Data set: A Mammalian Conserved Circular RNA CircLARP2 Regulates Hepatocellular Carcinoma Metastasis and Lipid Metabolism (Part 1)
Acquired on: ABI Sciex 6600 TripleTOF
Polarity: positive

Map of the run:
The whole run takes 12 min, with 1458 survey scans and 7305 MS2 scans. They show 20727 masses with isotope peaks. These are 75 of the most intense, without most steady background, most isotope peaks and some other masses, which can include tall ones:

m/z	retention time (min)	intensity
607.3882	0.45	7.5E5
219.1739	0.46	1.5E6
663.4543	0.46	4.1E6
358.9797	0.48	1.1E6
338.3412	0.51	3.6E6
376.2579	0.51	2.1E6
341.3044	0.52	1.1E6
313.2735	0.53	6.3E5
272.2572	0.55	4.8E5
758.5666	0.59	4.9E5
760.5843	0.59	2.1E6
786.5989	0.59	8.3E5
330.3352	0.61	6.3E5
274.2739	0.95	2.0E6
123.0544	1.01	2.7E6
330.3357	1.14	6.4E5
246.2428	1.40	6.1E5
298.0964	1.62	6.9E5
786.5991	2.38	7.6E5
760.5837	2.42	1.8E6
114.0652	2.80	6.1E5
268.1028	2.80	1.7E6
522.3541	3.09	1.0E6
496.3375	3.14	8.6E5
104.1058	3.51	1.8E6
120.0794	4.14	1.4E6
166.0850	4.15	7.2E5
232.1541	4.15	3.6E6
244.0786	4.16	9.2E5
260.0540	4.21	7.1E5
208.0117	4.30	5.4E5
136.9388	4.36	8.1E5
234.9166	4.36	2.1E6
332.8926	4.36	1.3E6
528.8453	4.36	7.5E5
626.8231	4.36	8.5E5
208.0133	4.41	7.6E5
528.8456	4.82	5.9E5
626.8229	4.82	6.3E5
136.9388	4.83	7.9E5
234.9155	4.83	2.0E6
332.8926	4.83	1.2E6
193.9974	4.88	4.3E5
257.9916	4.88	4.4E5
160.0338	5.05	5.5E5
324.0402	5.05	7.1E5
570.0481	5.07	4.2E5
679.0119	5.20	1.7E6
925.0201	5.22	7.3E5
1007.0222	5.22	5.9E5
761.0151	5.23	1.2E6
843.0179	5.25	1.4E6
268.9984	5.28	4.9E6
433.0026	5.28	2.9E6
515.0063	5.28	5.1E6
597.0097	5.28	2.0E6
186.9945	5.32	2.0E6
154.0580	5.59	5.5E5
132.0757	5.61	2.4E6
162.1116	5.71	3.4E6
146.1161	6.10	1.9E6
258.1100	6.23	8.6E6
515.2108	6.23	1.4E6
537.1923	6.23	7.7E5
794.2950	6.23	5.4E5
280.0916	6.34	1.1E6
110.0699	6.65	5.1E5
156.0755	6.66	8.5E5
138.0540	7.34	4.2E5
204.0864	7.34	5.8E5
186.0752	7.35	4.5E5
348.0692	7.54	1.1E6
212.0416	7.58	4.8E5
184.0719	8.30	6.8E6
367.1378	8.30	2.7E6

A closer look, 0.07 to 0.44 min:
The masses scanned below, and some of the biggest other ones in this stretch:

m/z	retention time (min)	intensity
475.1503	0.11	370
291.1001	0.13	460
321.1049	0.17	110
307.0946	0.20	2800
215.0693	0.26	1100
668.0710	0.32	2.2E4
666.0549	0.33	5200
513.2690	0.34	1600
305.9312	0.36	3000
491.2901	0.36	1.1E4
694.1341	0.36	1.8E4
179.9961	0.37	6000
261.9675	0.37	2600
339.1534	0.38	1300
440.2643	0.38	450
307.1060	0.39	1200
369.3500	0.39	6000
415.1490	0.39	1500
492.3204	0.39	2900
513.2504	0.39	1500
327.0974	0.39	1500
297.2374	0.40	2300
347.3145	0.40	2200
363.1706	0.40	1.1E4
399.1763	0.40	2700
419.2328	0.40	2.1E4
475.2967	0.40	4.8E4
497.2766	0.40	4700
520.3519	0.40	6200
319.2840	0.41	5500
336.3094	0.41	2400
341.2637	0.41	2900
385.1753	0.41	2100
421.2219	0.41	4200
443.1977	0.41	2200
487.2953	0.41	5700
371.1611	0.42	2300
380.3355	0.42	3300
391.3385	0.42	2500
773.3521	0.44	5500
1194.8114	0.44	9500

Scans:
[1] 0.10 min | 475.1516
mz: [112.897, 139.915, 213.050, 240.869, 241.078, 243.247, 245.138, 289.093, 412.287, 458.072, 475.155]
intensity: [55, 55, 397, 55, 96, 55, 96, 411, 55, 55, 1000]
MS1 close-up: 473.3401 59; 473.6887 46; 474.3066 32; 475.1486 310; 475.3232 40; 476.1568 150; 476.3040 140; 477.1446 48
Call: Tentative formulas, best first: C23H27N2O7S+, score 0.16.

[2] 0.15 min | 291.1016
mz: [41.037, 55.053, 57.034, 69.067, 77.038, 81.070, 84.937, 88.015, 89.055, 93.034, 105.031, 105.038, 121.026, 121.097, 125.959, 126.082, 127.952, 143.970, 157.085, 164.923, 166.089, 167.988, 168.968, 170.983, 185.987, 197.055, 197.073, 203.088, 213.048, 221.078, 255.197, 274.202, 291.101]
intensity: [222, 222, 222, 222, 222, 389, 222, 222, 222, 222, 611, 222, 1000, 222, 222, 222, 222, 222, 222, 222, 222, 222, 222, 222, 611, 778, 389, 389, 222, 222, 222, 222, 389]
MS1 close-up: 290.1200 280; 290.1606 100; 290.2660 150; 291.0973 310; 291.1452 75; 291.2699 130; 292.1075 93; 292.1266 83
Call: Low-mass fragments fit 81.070 C6H9+, 57.034 C3H5O+, 55.053 C4H7+, 41.037 C3H5+.

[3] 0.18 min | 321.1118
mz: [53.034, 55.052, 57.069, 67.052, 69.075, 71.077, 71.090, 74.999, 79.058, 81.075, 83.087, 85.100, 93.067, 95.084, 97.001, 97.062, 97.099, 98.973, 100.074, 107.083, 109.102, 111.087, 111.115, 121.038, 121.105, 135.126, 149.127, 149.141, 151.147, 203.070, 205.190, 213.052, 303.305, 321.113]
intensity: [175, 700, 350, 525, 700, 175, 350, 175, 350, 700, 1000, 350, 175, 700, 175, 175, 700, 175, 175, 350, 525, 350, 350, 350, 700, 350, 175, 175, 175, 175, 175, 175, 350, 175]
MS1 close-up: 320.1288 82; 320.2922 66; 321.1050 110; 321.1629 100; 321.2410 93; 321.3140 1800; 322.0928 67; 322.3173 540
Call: Low-mass fragments fit 149.127 C6H17N2O2+, 109.102 C8H13+, 85.100 C6H13+, 57.069 C4H9+.

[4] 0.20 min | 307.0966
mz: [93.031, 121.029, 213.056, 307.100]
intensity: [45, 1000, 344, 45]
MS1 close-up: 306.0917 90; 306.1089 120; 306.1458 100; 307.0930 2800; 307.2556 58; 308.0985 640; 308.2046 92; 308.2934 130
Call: Ion C19H15O4+, likely [M+H]+ of C19H14O4; structure open. Confidence 0.97. Class: Benzene and substituted derivatives.
Ranked candidates for C19H14O4 [M+H]+:
O=C(c1ccc(O)cc1)c1ccc(O)cc1-c1ccc(O)cc1: 0.11
[4-(4-hydroxyphenoxy)phenyl]-(4-hydroxyphenyl)methanone, O=C(c1ccc(O)cc1)c1ccc(Oc2ccc(O)cc2)cc1: 0.04
O=C(c1ccc(O)cc1)c1ccc(O)c(-c2ccc(O)cc2)c1: 0.03
other: 0.82
Annotated peaks:
121.029: C7H5O2+
213.056: C13H9O3+

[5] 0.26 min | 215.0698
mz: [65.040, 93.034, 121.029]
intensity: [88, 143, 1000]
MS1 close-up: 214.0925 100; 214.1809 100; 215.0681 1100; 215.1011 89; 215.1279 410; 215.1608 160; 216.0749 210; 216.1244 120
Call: Ion formula probably C13H11O3+. The call may need more than this one scan. Confidence 0.71.
Ranked candidates for C13H10O3 [M+H]+:
phenyl (E)-3-(furan-2-yl)prop-2-enoate, O=C(C=Cc1ccco1)Oc1ccccc1: 0.28
Phenyl salicylate, O=C(Oc1ccccc1)c1ccccc1O: 0.08
other: 0.64
Annotated peaks:
93.034: C6H5O+
121.029: C7H5O2+

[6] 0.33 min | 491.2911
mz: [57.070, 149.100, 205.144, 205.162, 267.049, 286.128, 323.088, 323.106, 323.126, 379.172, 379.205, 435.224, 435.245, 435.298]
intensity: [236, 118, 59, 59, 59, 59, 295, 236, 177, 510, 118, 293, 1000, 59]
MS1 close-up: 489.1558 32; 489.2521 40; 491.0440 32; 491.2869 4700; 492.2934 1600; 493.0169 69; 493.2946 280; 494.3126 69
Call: Composition C28H44O5P+; not identified further. A better scan would help confirm this.

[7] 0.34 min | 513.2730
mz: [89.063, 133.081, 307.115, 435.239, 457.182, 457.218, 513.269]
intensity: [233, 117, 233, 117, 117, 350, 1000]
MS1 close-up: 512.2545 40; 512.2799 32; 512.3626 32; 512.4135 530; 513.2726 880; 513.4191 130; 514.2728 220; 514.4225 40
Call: Composition C28H43NaO5P+; not identified further. Another ion of the same compound would help confirm this.

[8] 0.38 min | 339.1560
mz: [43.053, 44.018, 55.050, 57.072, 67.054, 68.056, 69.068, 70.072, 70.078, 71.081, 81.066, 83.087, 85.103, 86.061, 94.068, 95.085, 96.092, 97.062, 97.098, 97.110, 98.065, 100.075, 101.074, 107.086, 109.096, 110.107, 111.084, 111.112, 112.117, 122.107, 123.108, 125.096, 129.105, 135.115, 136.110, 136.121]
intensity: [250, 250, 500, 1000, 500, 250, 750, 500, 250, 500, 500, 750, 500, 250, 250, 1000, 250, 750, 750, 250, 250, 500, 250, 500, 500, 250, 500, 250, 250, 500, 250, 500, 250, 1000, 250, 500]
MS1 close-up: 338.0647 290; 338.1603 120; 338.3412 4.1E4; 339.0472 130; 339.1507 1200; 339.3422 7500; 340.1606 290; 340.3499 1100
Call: Ion formula probably C16H23N2O6+. The call may need more than this one scan. Some main peaks are unassigned, so the spectrum may be mixed.

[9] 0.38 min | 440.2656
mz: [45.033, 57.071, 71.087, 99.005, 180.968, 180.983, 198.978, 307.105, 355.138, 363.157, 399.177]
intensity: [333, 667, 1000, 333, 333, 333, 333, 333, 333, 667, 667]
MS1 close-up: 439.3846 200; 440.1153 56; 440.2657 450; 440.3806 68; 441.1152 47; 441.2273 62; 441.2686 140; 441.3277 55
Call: Ion formula probably C20H42NO7S+.

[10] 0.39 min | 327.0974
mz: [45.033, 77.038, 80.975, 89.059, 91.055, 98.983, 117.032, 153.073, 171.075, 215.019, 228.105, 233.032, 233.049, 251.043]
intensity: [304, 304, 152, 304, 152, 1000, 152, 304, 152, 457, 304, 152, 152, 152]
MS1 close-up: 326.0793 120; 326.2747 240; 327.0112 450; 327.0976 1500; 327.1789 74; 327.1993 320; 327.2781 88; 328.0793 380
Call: Low-mass fragments fit 91.055 C7H7+, 89.059 C4H9O2+, 45.033 C2H5O+. Commonly read as 91.055 (benzyl or tropylium), 89.059 (polyethylene glycol unit), though other structures fit.

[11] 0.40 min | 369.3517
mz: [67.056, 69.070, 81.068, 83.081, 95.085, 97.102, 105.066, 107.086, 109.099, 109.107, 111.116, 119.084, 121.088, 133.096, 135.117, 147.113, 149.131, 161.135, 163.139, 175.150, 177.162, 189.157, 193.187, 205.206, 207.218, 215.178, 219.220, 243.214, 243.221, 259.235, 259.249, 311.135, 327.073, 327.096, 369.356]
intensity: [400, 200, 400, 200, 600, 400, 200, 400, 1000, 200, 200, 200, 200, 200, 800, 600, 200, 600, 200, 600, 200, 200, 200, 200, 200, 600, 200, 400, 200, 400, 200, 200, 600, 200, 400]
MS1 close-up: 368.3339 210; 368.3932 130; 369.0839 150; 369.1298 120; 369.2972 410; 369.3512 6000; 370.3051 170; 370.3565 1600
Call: Ion formula probably C27H45+. May be an in-source fragment. Some main peaks are unassigned, so the spectrum may be mixed.

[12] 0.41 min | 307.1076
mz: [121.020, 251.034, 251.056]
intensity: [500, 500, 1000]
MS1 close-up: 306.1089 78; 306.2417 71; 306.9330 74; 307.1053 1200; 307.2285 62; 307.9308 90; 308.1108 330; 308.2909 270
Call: Composition C16H20O4P+; not identified further. May be an in-source fragment. Some main peaks are unassigned, so the spectrum may be mixed.

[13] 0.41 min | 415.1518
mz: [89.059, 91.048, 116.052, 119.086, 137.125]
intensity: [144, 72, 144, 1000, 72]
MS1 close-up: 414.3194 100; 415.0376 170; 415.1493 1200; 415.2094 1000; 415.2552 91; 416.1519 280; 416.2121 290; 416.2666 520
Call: Tentative formulas, best first: C18H27N2O7S+, score 0.13. Low-mass fragments fit 119.086 C9H11+, 89.059 C4H9O2+. The spectrum may be mixed.

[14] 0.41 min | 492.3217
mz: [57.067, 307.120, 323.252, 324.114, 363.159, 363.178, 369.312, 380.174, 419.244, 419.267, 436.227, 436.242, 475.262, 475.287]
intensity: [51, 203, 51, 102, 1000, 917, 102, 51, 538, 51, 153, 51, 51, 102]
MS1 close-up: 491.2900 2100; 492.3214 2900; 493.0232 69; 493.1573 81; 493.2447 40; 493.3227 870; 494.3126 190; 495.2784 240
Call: Composition C28H47NO4P+; not identified further. Another ion of the same compound would help confirm this. Some main peaks are unassigned, so the spectrum may be mixed.

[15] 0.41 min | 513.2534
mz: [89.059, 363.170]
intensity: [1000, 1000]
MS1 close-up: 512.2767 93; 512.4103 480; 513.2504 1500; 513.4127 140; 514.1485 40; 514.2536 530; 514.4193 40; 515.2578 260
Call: Comes out with scan 14, and together they fit one molecule, C28H43O4P, as [M+NH4]+ there and [M+K]+ here. So this ion is probably C28H43KO4P+.

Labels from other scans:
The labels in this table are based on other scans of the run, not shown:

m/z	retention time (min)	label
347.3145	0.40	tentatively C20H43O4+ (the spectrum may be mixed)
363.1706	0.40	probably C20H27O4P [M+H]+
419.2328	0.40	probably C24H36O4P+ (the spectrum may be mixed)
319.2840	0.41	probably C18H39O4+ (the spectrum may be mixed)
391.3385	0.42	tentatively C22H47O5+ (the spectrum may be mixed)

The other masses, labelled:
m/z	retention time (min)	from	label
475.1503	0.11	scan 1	not assigned
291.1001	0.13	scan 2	not assigned
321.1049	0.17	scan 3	not assigned
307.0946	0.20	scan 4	probably C19H14O4 [M+H]+
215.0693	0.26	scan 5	tentatively C13H11O3+
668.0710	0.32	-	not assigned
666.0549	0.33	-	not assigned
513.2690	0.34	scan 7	probably C28H43NaO5P+
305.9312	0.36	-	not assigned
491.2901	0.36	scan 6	probably C28H44O5P+
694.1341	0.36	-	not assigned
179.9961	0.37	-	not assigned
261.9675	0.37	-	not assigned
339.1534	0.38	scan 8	tentatively C16H23N2O6+ (the spectrum may be mixed)
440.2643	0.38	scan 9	tentatively C20H42NO7S+
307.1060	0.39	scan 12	probably C16H20O4P+ (the spectrum may be mixed)
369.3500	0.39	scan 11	tentatively C27H45+ (the spectrum may be mixed)
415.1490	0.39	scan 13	not assigned
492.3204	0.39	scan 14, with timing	probably [M+NH4]+ of the molecule that gives 513.2504 (C28H43O4P)
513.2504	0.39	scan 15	probably C28H43O4P [M+K]+
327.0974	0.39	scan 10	not assigned
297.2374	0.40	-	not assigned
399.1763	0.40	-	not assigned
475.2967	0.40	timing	probably [M+H]+ of the molecule that gives 513.2504 (C28H43O4P)
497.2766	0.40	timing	probably [M+Na]+ of the molecule that gives 513.2504 (C28H43O4P)
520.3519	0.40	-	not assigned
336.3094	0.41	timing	probably [M+NH4]+ of the molecule that gives 319.2840 (C18H38O4)
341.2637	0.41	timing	probably [M+Na]+ of the molecule that gives 319.2840 (C18H38O4)
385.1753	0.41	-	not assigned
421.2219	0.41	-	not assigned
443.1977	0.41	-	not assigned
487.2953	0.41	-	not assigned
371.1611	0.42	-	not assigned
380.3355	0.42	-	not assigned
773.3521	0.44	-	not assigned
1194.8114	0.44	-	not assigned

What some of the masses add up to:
- At 0.39 min, 4 masses probably come from one molecule, C28H43O4P: 513.2504 [M+K]+, 475.2967 [M+H]+, 497.2766 [M+Na]+ and 492.3204 [M+NH4]+.
- At 0.41 min, 3 masses probably come from one molecule, C18H38O4: 319.2840 [M+H]+, 341.2637 [M+Na]+ and 336.3094 [M+NH4]+.